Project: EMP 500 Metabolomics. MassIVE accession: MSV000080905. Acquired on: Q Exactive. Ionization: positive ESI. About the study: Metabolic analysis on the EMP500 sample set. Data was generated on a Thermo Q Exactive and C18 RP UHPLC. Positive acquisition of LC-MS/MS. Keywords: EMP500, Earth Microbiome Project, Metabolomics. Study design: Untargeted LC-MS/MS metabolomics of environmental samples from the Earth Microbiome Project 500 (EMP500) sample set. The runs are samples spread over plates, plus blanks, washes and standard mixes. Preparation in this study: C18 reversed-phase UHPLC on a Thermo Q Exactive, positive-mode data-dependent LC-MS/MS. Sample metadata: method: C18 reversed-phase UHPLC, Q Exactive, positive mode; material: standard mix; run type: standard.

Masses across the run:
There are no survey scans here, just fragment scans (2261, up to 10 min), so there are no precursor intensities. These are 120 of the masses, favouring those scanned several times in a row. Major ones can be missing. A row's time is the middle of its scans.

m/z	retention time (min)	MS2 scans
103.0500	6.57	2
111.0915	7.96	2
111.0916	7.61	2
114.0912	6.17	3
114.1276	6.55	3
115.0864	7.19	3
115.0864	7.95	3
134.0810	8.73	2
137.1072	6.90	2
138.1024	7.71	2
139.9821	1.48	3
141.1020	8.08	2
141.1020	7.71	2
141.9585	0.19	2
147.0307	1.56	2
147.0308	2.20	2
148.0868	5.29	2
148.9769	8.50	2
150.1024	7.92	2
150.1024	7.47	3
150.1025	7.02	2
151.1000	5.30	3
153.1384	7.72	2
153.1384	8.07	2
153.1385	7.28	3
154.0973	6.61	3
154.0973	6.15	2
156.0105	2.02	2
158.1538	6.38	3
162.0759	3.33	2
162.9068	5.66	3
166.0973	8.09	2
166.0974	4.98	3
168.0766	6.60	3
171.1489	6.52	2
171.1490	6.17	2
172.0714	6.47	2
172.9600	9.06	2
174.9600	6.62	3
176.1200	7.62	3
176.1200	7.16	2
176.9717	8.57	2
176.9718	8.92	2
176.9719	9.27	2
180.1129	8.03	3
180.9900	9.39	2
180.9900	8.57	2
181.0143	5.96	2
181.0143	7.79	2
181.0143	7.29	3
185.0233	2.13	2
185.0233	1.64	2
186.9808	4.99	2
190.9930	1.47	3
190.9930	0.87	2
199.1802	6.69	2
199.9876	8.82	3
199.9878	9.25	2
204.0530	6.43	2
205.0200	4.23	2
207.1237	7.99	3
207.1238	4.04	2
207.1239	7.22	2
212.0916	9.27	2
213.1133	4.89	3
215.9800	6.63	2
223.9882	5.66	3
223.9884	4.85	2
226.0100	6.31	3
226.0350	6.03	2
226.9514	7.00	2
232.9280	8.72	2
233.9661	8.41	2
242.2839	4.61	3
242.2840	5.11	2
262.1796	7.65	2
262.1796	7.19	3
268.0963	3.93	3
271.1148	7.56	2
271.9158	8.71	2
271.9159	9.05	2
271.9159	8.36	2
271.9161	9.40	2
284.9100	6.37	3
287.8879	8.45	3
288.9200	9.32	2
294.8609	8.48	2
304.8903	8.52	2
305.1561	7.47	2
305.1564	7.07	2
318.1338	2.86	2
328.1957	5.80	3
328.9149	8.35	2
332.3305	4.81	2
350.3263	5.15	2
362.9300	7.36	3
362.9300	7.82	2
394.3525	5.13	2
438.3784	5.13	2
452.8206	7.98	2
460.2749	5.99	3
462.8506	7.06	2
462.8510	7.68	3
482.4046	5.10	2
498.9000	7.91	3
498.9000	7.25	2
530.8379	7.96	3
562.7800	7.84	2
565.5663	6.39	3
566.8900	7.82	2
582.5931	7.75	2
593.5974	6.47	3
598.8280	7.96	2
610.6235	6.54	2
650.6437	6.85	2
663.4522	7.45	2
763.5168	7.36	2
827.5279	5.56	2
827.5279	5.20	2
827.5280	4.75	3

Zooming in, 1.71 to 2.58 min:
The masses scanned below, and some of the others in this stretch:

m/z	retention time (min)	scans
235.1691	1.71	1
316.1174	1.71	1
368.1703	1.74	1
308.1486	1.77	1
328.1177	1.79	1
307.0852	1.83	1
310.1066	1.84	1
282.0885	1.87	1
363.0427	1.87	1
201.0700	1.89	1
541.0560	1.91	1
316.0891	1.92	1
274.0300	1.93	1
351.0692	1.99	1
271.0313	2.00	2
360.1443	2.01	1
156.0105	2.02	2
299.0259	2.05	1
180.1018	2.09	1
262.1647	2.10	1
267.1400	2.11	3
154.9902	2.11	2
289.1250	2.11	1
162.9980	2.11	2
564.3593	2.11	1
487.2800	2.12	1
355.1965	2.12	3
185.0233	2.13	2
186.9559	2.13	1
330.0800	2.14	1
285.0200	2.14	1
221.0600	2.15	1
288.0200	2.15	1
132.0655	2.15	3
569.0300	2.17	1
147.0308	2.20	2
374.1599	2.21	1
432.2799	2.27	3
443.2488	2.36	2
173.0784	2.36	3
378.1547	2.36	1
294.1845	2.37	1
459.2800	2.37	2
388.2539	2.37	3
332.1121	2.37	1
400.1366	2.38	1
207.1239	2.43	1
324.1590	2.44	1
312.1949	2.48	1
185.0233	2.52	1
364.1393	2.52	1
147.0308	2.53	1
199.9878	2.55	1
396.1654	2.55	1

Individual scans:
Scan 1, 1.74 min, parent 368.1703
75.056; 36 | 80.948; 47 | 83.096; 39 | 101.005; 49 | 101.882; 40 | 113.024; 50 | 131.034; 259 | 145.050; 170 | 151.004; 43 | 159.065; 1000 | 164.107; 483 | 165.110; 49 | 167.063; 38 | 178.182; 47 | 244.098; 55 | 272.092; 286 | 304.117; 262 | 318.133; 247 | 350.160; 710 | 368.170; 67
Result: C18H26NO7+; most likely C18H25NO7 as [M+H]+. No structure assigned.
Assigned peaks:
- 368.170: C18H26NO7+ (precursor)
- 350.160: C18H24NO6+
- 318.133: C17H20NO5+
- 304.117: C16H18NO5+
- 272.092: C15H14NO4+
- 164.107: C10H14NO+
- 159.065: C7H11O4+
- 145.050: C6H9O4+
- 131.034: C5H7O4+
- 113.024: C5H5O3+

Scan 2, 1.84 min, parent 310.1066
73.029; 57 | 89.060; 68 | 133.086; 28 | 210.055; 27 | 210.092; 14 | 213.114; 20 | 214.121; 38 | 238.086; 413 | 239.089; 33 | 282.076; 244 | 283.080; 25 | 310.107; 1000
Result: Best ion formula, uncertain: C18H16NO4+. This ion alone may not settle the call.
Assigned peaks:
- 310.107: C18H16NO4+ (precursor)
- 282.076: C16H12NO4+
- 238.086: C15H12NO2+
- 210.055: C13H8NO2+
- 73.029: C3H5O2+

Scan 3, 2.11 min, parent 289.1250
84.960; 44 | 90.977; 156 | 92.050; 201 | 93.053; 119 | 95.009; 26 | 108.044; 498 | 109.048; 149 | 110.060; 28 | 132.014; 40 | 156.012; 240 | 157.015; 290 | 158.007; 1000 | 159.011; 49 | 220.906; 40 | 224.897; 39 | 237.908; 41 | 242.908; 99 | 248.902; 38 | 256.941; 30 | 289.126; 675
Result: Best ion formula, uncertain: C11H22NaO7+. This ion alone may not settle the call. Much of the strong signal is not assigned to this ion.

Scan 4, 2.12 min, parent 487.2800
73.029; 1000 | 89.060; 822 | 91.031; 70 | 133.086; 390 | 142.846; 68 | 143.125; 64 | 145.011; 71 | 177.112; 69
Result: Fragments with one fitting formula: 133.086 C6H13O3+, 89.060 C4H9O2+, 73.029 C3H5O2+. Ranked ion formulas (unconfirmed): C25H44O7P+, score 0.37; C23H45NaO7P+, score 0.29.

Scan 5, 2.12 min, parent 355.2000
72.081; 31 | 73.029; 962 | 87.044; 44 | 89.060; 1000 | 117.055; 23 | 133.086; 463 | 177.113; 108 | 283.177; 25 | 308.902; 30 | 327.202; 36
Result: Fragments with one fitting formula: 133.086 C6H13O3+, 89.060 C4H9O2+, 73.029 C3H5O2+. Ranked ion formulas (unconfirmed): C17H33NaO4P+, score 0.31.

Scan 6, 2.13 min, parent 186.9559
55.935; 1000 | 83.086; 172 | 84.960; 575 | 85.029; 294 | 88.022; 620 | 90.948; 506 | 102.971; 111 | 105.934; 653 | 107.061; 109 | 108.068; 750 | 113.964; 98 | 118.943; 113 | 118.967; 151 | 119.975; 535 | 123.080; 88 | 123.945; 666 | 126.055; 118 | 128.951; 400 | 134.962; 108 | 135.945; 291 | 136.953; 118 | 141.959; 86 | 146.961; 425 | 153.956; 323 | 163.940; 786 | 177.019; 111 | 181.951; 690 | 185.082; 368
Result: Likely inorganic or metal-containing ion.

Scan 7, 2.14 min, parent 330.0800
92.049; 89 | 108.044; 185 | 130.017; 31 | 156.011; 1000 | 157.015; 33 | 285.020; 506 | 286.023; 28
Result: Fragments with one fitting formula: 108.044 C6H6NO+, 92.049 C6H6N+.

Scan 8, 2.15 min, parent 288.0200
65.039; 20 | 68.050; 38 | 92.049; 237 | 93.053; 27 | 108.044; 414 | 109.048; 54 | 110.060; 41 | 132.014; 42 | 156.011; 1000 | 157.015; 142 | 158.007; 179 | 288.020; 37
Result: Tentatively Cc1onc(NS(=O)(=O)c2ccc(N)cc2)c1Cl (C10H10ClN3O3S, [M+H]+).
Candidates for C10H10ClN3O3S [M+H]+, with the chance of each:
- Cc1onc(NS(=O)(=O)c2ccc(N)cc2)c1Cl (67%)
- something else (33%)
Assigned peaks:
- 288.020: C10H11ClN3O3S+ (precursor)
- 156.011: C6H6NO2S+
- 110.060: C6H8NO+
- 108.044: C6H6NO+
- 92.049: C6H6N+

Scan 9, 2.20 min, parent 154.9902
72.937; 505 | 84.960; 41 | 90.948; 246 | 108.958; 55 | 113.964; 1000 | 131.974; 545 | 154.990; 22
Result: Likely inorganic or metal-containing ion.

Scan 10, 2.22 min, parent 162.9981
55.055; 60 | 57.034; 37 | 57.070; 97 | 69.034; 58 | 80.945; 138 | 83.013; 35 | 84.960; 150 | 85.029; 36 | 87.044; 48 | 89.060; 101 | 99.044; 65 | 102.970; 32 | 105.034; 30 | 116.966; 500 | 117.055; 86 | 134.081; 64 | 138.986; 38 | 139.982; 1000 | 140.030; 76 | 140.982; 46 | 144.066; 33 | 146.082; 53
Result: Likely inorganic or metal-containing ion. A better scan would help confirm this.

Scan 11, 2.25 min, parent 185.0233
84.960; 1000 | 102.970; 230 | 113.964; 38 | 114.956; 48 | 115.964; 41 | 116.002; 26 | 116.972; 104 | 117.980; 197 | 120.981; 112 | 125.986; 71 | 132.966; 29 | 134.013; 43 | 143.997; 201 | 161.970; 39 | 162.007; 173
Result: Likely inorganic or metal-containing ion.

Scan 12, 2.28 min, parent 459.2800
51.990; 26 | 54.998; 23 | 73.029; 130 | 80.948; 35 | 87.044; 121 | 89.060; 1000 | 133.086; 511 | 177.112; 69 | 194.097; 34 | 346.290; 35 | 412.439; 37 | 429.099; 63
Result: Tentatively decaethylene glycol, OCCOCCOCCOCCOCCOCCOCCOCCOCCOCCO (C20H42O11, [M+H]+).
Candidates for C20H42O11 [M+H]+, with the chance of each:
- decaethylene glycol, OCCOCCOCCOCCOCCOCCOCCOCCOCCOCCO (66%)
- something else (34%)
Assigned peaks:
- 177.112: C8H17O4+
- 133.086: C6H13O3+
- 89.060: C4H9O2+
- 87.044: C4H7O2+
- 73.029: C3H5O2+

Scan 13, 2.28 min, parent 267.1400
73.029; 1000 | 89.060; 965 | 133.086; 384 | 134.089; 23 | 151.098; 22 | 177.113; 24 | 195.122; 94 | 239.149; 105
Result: Fragments with one fitting formula: 89.060 C4H9O2+, 73.029 C3H5O2+.

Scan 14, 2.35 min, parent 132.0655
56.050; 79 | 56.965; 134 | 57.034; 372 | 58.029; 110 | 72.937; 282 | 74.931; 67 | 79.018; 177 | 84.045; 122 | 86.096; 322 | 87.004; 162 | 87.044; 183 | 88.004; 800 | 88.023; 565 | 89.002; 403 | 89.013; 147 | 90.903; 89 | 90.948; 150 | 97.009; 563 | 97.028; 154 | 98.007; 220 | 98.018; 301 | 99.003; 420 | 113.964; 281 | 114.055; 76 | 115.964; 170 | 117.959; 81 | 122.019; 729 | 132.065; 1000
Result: Best ion formula, uncertain: C5H10NO3+. The call may need more than this one scan. Much of the strong signal is not assigned to this ion.

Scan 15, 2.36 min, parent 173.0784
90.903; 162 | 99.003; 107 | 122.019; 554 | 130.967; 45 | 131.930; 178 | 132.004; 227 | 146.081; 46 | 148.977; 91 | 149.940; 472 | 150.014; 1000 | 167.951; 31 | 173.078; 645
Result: Best ion formula, uncertain: C6H14NaO4+. The call may need more than this one scan. Much of the strong signal is not assigned to this ion.

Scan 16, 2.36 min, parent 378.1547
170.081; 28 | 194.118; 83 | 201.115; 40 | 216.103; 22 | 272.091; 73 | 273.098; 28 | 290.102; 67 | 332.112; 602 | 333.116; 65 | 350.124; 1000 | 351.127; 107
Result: Best ion formula, uncertain: C19H24NO7+.
Assigned peaks:
- 350.124: C17H20NO7+
- 332.112: C17H18NO6+
- 290.102: C15H16NO5+
- 272.091: C15H14NO4+
- 194.118: C11H16NO2+

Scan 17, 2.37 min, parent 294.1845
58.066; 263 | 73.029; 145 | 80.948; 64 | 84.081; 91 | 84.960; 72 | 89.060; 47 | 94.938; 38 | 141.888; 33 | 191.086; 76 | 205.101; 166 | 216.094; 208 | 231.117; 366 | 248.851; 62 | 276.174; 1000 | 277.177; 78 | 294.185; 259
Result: Likely E-10-Hydroxyamitriptyline, CN(C)CCC=C1c2ccccc2CC(O)c2ccccc21 (C20H23NO, [M+H]+).
Candidates for C20H23NO [M+H]+, with the chance of each:
- E-10-Hydroxyamitriptyline, CN(C)CCC=C1c2ccccc2CC(O)c2ccccc21 (71%)
- CN(C)CCCC1(O)c2ccccc2C=Cc2ccccc21 (5%)
- something else (24%)
Assigned peaks:
- 294.185: C20H24NO+ (precursor)
- 276.174: C20H22N+
- 231.117: C18H15+
- 216.094: C17H12+•
- 205.101: C16H13+
- 191.086: C15H11+
- 84.081: C5H10N+
- 58.066: C3H8N+ dimethyliminium

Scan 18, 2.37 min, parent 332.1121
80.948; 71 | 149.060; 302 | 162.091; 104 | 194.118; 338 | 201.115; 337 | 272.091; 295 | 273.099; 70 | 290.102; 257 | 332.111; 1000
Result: Best ion formula, uncertain: C17H18NO6+.
Assigned peaks:
- 332.111: C17H18NO6+ (precursor)
- 290.102: C15H16NO5+
- 273.099: C15H15NO4+•
- 272.091: C15H14NO4+
- 201.115: C13H15NO+•
- 162.091: C10H12NO+
- 149.060: C9H9O2+

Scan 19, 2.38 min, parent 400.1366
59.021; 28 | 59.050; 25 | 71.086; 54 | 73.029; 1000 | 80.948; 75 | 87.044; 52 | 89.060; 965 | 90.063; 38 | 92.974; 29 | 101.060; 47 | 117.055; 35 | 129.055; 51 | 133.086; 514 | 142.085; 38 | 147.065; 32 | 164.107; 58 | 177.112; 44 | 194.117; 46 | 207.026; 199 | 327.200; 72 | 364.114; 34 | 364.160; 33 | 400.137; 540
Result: Best ion formula, uncertain: C19H23NNaO7+. This ion alone may not settle the call.
Assigned peaks:
- 400.137: C19H23NNaO7+ (precursor)
- 207.026: C8H8NaO5+
- 194.117: C11H16NO2+
- 177.112: C8H17O4+
- 164.107: C10H14NO+
- 133.086: C6H13O3+
- 129.055: C6H9O3+
- 101.060: C5H9O2+
- 89.060: C4H9O2+
- 87.044: C4H7O2+
- 73.029: C3H5O2+
- 71.086: C5H11+

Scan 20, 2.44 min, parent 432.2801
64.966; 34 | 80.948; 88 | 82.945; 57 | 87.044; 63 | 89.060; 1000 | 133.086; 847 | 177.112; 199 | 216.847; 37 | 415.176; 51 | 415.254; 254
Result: Likely Nonaethylene glycol, OCCOCCOCCOCCOCCOCCOCCOCCOCCO (C18H38O10, [M+NH4]+). Likely class: Organooxygen compounds.
Candidates for C18H38O10 [M+NH4]+, with the chance of each:
- Nonaethylene glycol, OCCOCCOCCOCCOCCOCCOCCOCCOCCO (87%)
- something else (13%)
Assigned peaks:
- 415.254: C18H39O10+
- 177.112: C8H17O4+ (piece *CCOCCOCCOCCO)
- 133.086: C6H13O3+ (piece *CCOCCOCCO)
- 89.060: C4H9O2+ (piece *CCOCCO)
- 87.044: C4H7O2+

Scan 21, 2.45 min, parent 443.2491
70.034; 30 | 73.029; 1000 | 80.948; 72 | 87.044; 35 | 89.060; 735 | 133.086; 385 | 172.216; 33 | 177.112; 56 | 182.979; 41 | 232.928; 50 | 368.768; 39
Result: C19H39O11+; most likely C19H38O11 as [M+H]+. No structure assigned.
Candidates for C19H38O11 [M+H]+, with the chance of each:
- O=COCCOCCOCCOCCOCCOCCOCCOCCOCCO (in silico) (17%)
- O=C(O)CCOCCOCCOCCOCCOCCOCCOCCOCCO (5%)
- something else (78%)
Assigned peaks:
- 177.112: C8H17O4+
- 133.086: C6H13O3+
- 89.060: C4H9O2+
- 73.029: C3H5O2+

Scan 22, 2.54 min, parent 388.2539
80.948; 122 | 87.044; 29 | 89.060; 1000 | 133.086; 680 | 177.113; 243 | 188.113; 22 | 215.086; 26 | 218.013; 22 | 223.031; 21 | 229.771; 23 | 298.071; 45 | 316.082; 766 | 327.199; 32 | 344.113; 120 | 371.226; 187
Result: Likely Octaethylene glycol, OCCOCCOCCOCCOCCOCCOCCOCCO (C16H34O9, [M+NH4]+). Likely class: Organooxygen compounds. A better scan would help confirm this.
Candidates for C16H34O9 [M+NH4]+, with the chance of each:
- Octaethylene glycol, OCCOCCOCCOCCOCCOCCOCCOCCO (83%)
- something else (17%)
Assigned peaks:
- 177.113: C8H17O4+ (piece *CCOCCOCCOCCO)
- 133.086: C6H13O3+ (piece *CCOCCOCCO)
- 89.060: C4H9O2+ (piece *CCOCCO)

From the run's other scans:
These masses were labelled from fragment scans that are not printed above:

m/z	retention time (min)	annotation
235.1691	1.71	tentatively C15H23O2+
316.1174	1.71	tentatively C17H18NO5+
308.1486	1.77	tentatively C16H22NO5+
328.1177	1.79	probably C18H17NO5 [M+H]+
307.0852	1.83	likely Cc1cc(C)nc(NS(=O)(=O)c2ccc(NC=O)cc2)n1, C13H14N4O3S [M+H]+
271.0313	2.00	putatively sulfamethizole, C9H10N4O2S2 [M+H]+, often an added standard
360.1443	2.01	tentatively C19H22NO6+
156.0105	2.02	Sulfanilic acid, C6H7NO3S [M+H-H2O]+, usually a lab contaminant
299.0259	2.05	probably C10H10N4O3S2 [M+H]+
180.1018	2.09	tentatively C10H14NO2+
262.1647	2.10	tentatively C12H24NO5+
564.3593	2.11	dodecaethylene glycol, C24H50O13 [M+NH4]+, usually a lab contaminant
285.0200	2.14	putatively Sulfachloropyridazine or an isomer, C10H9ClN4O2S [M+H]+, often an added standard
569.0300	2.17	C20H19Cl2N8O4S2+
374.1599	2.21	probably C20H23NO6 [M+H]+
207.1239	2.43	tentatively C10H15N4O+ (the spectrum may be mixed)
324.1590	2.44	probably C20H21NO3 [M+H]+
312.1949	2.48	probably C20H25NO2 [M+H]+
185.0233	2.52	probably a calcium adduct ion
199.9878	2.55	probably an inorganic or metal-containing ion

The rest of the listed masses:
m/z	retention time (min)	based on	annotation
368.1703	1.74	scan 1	probably C18H25NO7 [M+H]+
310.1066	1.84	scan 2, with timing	probably [M+H-H2O]+ of the molecule that gives 328.1177 (C18H17NO5)
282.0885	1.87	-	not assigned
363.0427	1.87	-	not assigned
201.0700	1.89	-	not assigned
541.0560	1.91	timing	probably [2M+H]+ of the molecule that gives 271.0313 (putatively sulfamethizole), often an added standard
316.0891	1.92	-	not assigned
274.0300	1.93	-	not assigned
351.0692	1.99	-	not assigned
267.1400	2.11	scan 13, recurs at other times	not assigned (perhaps background, or a peak's tail)
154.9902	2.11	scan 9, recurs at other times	probably an inorganic or metal-containing ion (perhaps background, or a peak's tail)
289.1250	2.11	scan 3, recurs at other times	tentatively C11H22NaO7+ (the spectrum may be mixed) (perhaps background, or a peak's tail)
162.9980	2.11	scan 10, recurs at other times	probably an inorganic or metal-containing ion (perhaps background, or a peak's tail)
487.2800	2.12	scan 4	not assigned
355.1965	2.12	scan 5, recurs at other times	not assigned (perhaps background, or a peak's tail)
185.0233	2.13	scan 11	probably an inorganic or metal-containing ion
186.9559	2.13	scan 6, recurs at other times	probably an inorganic or metal-containing ion (perhaps background, or a peak's tail)
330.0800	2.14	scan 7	not assigned
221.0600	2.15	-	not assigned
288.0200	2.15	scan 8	tentatively Cc1onc(NS(=O)(=O)c2ccc(N)cc2)c1Cl, C10H10ClN3O3S [M+H]+, often an added standard
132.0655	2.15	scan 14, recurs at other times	tentatively C5H10NO3+ (the spectrum may be mixed) (perhaps background, or a peak's tail)
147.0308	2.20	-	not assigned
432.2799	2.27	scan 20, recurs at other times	likely Nonaethylene glycol, C18H38O10 [M+NH4]+, usually a lab contaminant (perhaps background, or a peak's tail)
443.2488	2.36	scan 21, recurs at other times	probably C19H38O11 [M+H]+ (perhaps background, or a peak's tail)
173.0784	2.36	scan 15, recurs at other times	tentatively C6H14NaO4+ (the spectrum may be mixed) (perhaps background, or a peak's tail)
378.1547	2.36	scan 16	tentatively C19H24NO7+
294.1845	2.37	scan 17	likely E-10-Hydroxyamitriptyline, C20H23NO [M+H]+
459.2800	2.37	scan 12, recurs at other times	tentatively decaethylene glycol, C20H42O11 [M+H]+, usually a lab contaminant (perhaps background, or a peak's tail)
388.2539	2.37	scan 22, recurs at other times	likely Octaethylene glycol, C16H34O9 [M+NH4]+, usually a lab contaminant (perhaps background, or a peak's tail)
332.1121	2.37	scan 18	tentatively C17H18NO6+
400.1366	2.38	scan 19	tentatively C19H23NNaO7+
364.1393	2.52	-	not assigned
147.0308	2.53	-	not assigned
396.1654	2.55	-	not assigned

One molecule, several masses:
- At 1.79 min, 2 masses probably come from one molecule, C18H17NO5: 328.1177 [M+H]+ and 310.1066 [M+H-H2O]+.
- At 2.00 min, 2 masses probably come from one molecule, putatively sulfamethizole (C9H10N4O2S2), often an added standard: 271.0313 [M+H]+ and 541.0560 [2M+H]+.